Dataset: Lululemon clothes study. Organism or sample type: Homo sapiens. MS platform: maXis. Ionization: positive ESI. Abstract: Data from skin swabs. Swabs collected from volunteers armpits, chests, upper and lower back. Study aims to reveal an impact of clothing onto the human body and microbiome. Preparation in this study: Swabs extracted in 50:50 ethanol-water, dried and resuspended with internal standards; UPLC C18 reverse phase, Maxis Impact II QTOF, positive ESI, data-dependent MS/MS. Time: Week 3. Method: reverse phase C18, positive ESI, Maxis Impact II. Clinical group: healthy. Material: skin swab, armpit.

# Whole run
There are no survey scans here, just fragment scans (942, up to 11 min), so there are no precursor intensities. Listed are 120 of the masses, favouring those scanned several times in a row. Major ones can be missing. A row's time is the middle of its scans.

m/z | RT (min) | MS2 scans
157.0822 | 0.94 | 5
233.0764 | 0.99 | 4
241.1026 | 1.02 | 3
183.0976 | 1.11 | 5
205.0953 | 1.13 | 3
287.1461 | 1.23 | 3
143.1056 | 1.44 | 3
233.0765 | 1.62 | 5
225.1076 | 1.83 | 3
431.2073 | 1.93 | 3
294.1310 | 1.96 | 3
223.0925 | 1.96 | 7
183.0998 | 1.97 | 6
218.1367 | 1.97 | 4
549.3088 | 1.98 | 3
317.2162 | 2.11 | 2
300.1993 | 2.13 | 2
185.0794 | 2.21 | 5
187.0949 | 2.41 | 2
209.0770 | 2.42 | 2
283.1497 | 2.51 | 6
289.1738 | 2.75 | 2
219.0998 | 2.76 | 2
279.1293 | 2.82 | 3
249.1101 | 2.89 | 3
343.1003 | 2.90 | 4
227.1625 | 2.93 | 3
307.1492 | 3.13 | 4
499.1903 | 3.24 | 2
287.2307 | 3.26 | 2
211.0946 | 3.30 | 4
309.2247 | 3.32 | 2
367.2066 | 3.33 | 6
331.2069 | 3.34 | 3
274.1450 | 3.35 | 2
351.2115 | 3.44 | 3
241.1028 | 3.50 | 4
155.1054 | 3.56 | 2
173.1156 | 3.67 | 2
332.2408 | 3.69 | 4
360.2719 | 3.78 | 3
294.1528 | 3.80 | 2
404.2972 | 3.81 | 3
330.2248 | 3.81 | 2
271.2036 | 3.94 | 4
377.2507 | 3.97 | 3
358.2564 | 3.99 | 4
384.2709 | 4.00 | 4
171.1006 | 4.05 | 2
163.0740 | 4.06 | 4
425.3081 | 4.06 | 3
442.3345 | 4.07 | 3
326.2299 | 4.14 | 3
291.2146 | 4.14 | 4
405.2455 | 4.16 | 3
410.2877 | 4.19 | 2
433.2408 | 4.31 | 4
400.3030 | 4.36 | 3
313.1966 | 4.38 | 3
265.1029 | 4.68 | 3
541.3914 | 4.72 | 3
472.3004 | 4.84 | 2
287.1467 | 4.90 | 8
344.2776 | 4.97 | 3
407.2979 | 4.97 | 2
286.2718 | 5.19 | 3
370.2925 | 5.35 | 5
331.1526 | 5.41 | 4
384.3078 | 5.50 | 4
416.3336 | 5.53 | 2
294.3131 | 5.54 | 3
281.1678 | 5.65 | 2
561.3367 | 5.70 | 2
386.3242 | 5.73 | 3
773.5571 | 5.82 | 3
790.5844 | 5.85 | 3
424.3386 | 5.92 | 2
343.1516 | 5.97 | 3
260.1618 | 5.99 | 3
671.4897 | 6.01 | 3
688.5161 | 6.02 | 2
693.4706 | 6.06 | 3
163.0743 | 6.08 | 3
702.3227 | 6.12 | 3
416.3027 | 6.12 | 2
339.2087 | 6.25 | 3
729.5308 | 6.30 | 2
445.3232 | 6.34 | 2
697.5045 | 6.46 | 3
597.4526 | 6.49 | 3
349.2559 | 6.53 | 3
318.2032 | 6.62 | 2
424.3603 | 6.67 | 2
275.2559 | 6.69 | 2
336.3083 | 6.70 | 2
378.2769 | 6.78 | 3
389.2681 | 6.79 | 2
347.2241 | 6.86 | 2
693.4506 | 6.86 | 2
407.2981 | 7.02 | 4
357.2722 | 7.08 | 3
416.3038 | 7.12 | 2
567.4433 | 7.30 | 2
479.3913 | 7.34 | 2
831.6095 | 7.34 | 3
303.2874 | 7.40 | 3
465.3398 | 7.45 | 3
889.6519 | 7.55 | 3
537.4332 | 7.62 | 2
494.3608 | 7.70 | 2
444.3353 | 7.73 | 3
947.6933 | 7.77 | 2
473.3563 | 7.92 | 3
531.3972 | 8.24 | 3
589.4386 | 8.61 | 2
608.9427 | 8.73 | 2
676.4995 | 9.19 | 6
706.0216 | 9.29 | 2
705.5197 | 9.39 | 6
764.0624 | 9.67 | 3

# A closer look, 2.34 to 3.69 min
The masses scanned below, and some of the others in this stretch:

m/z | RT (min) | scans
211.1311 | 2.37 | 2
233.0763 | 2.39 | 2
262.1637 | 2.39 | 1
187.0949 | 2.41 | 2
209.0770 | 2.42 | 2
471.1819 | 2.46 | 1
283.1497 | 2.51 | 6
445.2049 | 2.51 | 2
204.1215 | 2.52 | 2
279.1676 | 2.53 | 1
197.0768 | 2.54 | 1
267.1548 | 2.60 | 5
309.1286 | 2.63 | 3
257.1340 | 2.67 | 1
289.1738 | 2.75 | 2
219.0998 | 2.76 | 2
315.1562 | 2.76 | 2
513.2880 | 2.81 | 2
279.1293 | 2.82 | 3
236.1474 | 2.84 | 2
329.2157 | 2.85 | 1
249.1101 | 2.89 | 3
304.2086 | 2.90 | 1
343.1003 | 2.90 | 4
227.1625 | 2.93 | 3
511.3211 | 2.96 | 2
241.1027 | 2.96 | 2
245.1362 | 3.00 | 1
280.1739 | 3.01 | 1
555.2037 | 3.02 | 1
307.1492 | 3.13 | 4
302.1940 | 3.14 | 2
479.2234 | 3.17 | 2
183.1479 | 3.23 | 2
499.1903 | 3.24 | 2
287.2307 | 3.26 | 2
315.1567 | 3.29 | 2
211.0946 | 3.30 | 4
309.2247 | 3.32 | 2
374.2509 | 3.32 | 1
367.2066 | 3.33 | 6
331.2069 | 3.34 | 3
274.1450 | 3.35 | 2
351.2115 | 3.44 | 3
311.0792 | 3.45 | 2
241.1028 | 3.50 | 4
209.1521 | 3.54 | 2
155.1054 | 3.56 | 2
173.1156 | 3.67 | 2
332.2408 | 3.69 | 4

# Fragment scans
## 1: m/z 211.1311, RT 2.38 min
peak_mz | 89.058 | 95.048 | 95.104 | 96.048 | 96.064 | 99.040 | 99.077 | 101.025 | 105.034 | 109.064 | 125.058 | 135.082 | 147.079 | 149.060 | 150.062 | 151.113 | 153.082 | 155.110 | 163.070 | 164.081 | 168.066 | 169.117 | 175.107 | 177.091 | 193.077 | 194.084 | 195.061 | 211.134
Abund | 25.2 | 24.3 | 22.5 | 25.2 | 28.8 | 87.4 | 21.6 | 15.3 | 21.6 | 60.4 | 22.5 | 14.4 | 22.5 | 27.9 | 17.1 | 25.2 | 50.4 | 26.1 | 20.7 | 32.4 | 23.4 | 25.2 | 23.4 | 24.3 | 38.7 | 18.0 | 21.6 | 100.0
The ion is C12H19O3+. This scan alone may not settle the call. Some main peaks are unassigned, so the spectrum may be mixed.

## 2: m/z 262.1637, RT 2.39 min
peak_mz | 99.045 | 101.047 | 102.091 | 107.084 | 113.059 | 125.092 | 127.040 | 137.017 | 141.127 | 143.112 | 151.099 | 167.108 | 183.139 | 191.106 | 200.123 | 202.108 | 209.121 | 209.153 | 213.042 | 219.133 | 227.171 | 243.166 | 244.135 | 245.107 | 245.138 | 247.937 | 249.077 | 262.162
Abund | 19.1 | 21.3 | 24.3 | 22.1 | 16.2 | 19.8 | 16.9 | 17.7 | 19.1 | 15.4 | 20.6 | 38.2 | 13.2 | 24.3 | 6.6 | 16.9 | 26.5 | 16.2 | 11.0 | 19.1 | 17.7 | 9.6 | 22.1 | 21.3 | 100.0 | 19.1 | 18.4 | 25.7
Formula candidates: C12H24NO5+ 0.67. Under C12H24NO5+: assigned product ions: 245.138 C12H21O5+, 202.108 C9H16NO4+, 191.106 C12H15O2+, 183.139 C11H19O2+, 167.108 C10H15O2+, 141.127 C9H17O+, 127.040 C6H7O3+, 113.059 C6H9O2+, 107.084 C8H11+, 99.045 C5H7O2+. Neutral losses: NH3 to 245.138.

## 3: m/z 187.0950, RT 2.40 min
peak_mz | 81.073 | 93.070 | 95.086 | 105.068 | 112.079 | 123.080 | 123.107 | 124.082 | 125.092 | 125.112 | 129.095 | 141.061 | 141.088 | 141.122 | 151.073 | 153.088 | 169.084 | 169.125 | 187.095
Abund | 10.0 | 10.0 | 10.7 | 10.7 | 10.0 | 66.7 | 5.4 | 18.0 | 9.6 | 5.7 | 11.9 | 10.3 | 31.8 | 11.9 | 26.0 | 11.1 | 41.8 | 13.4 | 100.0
The ion is C9H15O4+. This scan alone may not settle the call.

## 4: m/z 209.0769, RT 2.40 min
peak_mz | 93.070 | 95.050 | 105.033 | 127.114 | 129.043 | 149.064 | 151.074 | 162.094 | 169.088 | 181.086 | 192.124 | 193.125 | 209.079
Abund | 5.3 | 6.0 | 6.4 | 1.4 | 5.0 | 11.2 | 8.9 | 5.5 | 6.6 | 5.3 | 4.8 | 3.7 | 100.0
The ion is C9H14NaO4+. This ion alone may not settle the call.

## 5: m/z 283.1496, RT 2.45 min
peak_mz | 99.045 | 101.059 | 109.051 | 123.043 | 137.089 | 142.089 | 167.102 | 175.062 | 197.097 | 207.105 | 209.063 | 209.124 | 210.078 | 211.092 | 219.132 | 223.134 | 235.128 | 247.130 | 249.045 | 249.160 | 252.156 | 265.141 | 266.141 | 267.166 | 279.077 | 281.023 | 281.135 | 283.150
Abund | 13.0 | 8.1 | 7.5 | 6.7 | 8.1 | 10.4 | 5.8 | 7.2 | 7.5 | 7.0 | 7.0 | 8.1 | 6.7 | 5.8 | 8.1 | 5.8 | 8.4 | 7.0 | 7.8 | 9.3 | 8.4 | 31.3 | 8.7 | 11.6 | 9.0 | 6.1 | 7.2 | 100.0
Neutral losses: H2O to 265.141, 2 H2O to 247.130, CH2O2 + H2O to 219.132.

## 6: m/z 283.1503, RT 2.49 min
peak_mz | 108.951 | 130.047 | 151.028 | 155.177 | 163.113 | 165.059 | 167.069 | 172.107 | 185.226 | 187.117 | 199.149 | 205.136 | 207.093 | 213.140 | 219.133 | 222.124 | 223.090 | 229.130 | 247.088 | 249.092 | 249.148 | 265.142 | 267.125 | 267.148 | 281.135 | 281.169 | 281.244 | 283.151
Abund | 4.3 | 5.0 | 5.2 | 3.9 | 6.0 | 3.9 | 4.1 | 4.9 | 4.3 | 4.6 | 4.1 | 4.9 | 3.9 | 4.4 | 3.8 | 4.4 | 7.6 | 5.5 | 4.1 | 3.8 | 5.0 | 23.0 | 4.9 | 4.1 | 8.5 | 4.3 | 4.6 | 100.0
Ion formula probably C15H23O5+. This scan alone may not settle the call.

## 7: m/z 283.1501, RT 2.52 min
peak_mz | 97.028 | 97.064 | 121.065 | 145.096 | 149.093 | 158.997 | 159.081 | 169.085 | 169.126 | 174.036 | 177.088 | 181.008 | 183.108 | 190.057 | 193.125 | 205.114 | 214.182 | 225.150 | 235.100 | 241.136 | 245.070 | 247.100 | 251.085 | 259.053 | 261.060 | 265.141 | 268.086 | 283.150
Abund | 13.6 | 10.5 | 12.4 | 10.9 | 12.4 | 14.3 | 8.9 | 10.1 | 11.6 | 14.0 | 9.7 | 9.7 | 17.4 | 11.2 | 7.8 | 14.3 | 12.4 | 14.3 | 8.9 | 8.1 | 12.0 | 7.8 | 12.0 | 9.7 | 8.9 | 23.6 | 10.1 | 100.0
Neutral losses: H2O to 265.141. Small ions: 145.096 C6H13N2O2+.

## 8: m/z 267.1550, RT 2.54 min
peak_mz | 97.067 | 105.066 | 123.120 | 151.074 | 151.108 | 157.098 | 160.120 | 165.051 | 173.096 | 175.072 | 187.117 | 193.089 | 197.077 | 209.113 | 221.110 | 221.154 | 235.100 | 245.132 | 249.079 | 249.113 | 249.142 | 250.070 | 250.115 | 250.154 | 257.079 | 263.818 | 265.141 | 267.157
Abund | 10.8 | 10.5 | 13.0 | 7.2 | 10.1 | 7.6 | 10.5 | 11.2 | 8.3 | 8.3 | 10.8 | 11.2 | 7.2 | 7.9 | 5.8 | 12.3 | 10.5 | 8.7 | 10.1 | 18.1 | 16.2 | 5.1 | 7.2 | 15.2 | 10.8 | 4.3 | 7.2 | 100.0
Ion formula probably C13H24NaO4+. This scan alone may not settle the call.

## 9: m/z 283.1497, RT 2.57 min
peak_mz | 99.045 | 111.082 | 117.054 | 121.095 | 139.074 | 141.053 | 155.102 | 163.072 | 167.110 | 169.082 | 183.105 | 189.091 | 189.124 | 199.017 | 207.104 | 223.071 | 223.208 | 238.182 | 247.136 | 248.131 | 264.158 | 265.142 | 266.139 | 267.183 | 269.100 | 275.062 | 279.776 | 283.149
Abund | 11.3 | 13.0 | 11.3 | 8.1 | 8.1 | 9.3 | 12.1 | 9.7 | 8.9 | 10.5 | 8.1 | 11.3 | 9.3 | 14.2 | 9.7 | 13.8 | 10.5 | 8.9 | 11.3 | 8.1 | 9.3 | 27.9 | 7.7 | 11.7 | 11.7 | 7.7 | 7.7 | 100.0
Neutral losses: H2O to 265.142, C6H10O5 to 121.095. Small ions: 121.095 C4H13N2O2+, 117.054 C5H9O3+.

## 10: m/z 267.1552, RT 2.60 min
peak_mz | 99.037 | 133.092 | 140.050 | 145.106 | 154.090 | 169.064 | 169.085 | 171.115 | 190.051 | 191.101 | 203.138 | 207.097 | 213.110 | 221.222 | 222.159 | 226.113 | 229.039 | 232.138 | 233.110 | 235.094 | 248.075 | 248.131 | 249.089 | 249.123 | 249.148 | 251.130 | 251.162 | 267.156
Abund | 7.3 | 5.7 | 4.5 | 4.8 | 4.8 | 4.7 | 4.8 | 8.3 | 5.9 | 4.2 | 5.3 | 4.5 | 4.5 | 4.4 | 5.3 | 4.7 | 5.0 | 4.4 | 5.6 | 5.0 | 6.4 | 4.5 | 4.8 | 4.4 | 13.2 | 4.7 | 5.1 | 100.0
Ion formula probably C13H24NaO4+. This scan alone may not settle the call.

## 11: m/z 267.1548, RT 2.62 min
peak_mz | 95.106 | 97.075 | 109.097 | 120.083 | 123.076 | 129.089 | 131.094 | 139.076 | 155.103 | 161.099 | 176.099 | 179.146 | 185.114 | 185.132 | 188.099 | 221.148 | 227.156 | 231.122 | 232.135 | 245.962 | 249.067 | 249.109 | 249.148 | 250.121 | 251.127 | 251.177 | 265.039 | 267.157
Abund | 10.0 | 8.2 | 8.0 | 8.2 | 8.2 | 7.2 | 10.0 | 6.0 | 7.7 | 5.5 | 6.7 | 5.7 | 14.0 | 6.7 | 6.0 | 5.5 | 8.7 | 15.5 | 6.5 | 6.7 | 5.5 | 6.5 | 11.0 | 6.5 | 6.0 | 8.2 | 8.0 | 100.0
Ion formula probably C13H24NaO4+. This scan alone may not settle the call.

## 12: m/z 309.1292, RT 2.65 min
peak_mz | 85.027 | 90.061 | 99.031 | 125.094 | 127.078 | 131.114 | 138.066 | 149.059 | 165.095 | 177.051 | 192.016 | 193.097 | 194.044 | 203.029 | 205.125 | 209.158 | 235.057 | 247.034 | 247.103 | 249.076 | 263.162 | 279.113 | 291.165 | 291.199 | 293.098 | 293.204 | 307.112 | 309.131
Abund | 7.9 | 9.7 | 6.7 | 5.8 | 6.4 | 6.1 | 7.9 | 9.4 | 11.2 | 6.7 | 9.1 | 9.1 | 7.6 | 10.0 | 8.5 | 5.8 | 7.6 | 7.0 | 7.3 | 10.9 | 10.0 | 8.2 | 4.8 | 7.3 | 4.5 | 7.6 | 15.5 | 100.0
Ion formula probably C14H22NaO6+. The call may need more than this one scan.

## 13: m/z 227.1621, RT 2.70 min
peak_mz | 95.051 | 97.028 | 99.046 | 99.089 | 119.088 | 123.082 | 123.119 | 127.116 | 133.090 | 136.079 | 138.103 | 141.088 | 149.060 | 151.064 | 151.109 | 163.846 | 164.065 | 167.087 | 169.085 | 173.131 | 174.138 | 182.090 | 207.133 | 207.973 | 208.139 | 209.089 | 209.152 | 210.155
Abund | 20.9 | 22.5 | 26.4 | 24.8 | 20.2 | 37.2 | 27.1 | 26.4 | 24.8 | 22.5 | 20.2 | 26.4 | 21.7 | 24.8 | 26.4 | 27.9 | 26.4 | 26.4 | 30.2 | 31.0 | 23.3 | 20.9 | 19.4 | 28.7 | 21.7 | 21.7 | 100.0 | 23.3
The ion is C13H23O3+. This scan alone may not settle the call. Some main peaks are unassigned, so the spectrum may be mixed.

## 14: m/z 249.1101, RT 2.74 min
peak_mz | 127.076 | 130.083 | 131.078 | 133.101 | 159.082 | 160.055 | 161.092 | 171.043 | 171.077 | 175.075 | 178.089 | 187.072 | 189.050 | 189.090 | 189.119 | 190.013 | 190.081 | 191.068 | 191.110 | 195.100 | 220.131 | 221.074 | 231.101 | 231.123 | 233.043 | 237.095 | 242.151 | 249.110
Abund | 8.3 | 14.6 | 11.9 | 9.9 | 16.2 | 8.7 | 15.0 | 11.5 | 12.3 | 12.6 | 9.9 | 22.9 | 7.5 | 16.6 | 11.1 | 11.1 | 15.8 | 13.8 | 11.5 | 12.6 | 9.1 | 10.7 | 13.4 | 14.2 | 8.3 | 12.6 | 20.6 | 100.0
The ion is C14H17O4+. This scan alone may not settle the call.

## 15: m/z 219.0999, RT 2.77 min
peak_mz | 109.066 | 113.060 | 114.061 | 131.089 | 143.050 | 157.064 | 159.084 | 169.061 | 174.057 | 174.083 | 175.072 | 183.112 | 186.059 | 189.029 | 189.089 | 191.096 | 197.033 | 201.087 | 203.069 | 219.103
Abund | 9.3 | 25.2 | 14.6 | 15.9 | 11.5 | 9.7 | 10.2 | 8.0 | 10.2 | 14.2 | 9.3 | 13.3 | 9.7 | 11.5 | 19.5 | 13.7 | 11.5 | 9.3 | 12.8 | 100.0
The ion is C13H15O3+. This scan alone may not settle the call.

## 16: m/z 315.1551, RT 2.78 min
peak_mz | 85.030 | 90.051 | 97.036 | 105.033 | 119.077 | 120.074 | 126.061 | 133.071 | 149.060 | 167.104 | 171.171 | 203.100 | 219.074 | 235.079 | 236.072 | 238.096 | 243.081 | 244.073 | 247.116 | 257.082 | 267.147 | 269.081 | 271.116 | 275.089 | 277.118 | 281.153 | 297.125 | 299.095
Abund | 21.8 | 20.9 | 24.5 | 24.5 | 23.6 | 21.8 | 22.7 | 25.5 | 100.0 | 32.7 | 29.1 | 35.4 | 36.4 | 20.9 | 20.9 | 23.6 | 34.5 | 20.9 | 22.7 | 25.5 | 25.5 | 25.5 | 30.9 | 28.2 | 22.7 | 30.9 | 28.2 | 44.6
Ion formula probably C19H23O4+. This scan alone may not settle the call. Some main peaks are unassigned, so the spectrum may be mixed.

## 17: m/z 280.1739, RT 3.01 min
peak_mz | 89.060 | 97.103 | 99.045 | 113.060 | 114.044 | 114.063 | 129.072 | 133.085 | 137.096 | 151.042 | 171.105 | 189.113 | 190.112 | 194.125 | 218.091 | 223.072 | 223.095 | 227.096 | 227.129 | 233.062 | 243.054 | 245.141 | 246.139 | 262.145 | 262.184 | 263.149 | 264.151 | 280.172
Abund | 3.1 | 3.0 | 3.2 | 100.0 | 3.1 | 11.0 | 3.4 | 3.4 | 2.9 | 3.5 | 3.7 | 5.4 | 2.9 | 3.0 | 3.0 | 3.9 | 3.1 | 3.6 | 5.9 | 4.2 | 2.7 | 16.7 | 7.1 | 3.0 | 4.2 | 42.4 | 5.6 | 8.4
Likely formula C12H22O6 ([M+NH4]+, ion C12H26NO6+). Confidence 0.94.
Possible structures for C12H22O6 [M+NH4]+ (probability): C=C(C)C(=O)OCCOCCOCCOCCO: 15% | CC=CC(=O)OCCOCCOCCOCCO: 8% | O=C(OCCOCCOCCOCCO)C1CC1 (in silico): 5% | CC(=O)CCCC(=O)OCCOCCOCCO (in silico): 3% | none of these: 69%
Assigned peaks: 113.060 C6H9O2+ | 189.113 C9H17O4+ (C3H9NO2 lost) | 227.129 C12H19O4+ (2 H2O + NH3 lost) | 245.141 C12H21O5+ (H2O + NH3 lost) | 263.149 C12H23O6+ (NH3 lost) | 280.172 C12H26NO6+ (precursor)

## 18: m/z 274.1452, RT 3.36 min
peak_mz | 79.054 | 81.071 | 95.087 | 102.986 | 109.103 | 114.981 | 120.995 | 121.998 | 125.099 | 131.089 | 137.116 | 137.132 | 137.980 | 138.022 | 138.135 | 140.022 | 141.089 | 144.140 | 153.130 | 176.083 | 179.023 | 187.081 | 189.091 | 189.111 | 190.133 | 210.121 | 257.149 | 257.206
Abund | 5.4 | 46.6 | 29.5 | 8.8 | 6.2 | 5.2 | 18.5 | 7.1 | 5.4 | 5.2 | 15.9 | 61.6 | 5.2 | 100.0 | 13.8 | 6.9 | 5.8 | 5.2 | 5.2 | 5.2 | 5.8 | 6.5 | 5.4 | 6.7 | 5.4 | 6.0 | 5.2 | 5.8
Likely formula C13H23NO3S ([M+H]+, ion C13H24NO3S+). Confidence 0.93.
Possible structures for C13H23NO3S [M+H]+ (probability): CC1(C)C2CCC1(C)C(NC(=O)CS(C)(=O)=O)C2 (in silico): 14% | none of these: 86%
Assigned peaks: 79.054 C6H7+ (C7H17NO3S lost) | 81.071 C6H9+ (C7H15NO3S lost) | 95.087 C7H11+ (C6H13NO3S lost) | 102.986 C3H3O2S+ (C10H21NO lost) | 109.103 C8H13+ (C5H11NO3S lost) | 120.995 C3H5O3S+ (C10H19N lost) | 131.089 C7H15S+ (C6H9NO3 lost) | 137.132 C10H17+ (C3H7NO3S lost) | 138.022 C3H8NO3S+ (C10H16 lost) | 144.140 C8H18NO+ (C5H6O2S lost)

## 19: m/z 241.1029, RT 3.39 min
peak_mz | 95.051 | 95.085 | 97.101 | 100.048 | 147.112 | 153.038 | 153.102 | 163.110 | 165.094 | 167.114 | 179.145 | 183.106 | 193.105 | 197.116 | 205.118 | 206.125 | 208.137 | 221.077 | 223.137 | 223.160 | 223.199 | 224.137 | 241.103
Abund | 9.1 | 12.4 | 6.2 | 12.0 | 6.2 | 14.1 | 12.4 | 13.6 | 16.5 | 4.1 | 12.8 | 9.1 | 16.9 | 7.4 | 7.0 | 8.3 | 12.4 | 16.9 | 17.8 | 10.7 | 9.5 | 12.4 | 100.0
Small ions: 97.101 C7H13+, 95.051 C6H7O+.

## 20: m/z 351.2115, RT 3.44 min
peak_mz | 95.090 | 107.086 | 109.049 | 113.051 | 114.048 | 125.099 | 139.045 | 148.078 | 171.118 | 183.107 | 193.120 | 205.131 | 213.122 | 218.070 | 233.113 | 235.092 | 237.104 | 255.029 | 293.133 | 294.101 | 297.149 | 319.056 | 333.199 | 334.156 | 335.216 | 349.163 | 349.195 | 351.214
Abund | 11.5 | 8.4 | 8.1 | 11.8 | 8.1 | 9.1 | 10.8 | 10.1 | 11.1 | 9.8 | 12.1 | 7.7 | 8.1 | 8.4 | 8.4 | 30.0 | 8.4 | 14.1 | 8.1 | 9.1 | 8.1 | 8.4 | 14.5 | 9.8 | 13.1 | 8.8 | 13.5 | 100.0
Neutral losses: H2O to 333.199. Small ions: 107.086 C8H11+.

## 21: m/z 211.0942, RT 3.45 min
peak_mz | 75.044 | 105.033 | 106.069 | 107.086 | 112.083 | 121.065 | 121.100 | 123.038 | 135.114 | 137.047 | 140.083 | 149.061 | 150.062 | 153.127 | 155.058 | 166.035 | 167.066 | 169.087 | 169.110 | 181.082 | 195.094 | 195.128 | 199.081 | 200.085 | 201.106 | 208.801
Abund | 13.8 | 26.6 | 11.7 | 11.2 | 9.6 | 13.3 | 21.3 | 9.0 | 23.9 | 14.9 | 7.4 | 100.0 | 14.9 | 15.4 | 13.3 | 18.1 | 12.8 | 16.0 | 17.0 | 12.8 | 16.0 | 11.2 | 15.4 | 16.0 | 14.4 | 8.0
Ion formula probably C11H15O4+. This scan alone may not settle the call.

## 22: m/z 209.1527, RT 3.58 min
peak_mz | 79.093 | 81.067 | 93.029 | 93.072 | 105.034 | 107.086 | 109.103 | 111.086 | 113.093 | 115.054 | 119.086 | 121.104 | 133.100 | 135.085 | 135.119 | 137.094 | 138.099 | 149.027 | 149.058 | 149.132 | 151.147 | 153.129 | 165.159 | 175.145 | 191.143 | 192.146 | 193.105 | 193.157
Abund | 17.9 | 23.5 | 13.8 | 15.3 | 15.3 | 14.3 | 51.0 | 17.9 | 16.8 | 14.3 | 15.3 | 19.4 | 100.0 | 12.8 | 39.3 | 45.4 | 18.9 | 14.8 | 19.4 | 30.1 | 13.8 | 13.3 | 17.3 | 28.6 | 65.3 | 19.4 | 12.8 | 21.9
The ion is C13H21O2+.

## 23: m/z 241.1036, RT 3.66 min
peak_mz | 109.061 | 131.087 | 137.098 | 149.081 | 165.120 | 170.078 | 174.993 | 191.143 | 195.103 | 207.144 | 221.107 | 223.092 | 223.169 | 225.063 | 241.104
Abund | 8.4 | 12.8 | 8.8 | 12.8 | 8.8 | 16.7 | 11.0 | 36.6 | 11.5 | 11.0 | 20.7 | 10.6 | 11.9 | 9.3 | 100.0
Neutral losses: H2O to 223.092, C5H8O4 to 109.061.

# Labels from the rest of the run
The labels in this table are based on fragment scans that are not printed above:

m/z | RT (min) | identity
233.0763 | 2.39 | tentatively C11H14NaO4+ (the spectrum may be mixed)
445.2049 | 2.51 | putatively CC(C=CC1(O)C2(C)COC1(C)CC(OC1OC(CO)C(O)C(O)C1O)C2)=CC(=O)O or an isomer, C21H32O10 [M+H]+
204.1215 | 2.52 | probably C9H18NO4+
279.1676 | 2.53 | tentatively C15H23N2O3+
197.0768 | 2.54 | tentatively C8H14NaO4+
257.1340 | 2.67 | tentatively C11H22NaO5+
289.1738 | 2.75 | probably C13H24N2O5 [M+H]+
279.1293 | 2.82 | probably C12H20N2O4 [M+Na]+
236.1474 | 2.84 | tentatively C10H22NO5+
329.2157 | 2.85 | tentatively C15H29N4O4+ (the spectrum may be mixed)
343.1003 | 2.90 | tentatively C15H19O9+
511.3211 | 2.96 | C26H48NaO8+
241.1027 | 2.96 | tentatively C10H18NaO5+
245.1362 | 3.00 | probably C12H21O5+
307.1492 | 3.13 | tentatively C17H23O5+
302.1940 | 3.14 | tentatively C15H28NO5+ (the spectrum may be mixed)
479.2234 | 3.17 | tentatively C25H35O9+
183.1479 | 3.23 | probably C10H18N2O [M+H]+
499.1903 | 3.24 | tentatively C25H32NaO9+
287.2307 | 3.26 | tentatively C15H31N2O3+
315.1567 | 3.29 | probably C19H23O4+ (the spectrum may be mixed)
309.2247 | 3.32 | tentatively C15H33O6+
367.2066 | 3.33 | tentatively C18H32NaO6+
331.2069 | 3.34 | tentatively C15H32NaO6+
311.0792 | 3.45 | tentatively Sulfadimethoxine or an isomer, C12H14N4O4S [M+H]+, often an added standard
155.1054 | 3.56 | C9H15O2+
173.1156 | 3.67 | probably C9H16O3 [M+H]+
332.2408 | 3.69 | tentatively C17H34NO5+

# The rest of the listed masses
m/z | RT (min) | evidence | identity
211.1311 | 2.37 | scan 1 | probably C12H19O3+ (the spectrum may be mixed)
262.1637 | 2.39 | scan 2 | unlabelled
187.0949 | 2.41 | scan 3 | probably C9H15O4+
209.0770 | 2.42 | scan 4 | probably C9H14NaO4+
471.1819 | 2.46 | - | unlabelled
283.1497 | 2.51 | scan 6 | tentatively C15H23O5+
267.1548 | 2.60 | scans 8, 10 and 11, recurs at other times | tentatively C13H24NaO4+ (perhaps background, or a peak's tail)
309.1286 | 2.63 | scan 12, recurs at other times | tentatively C14H22NaO6+ (perhaps background, or a peak's tail)
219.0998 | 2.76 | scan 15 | probably C13H15O3+
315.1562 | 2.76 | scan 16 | tentatively C19H23O4+ (the spectrum may be mixed)
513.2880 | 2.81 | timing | probably [2M+H]+ of the molecule that gives 279.1293 (C12H20N2O4)
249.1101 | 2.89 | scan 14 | probably C14H17O4+
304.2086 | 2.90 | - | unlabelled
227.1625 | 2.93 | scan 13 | probably C13H23O3+ (the spectrum may be mixed)
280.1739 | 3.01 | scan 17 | probably C12H22O6 [M+NH4]+
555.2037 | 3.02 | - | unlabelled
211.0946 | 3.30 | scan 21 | tentatively C11H15O4+
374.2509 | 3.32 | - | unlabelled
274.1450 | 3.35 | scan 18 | probably C13H23NO3S [M+H]+
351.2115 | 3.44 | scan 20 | unlabelled
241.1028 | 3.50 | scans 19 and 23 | unlabelled
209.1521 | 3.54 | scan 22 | probably C13H21O2+

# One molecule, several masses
- At 2.82 min, 2 masses probably come from one molecule, C12H20N2O4: 279.1293 [M+Na]+ and 513.2880 [2M+H]+.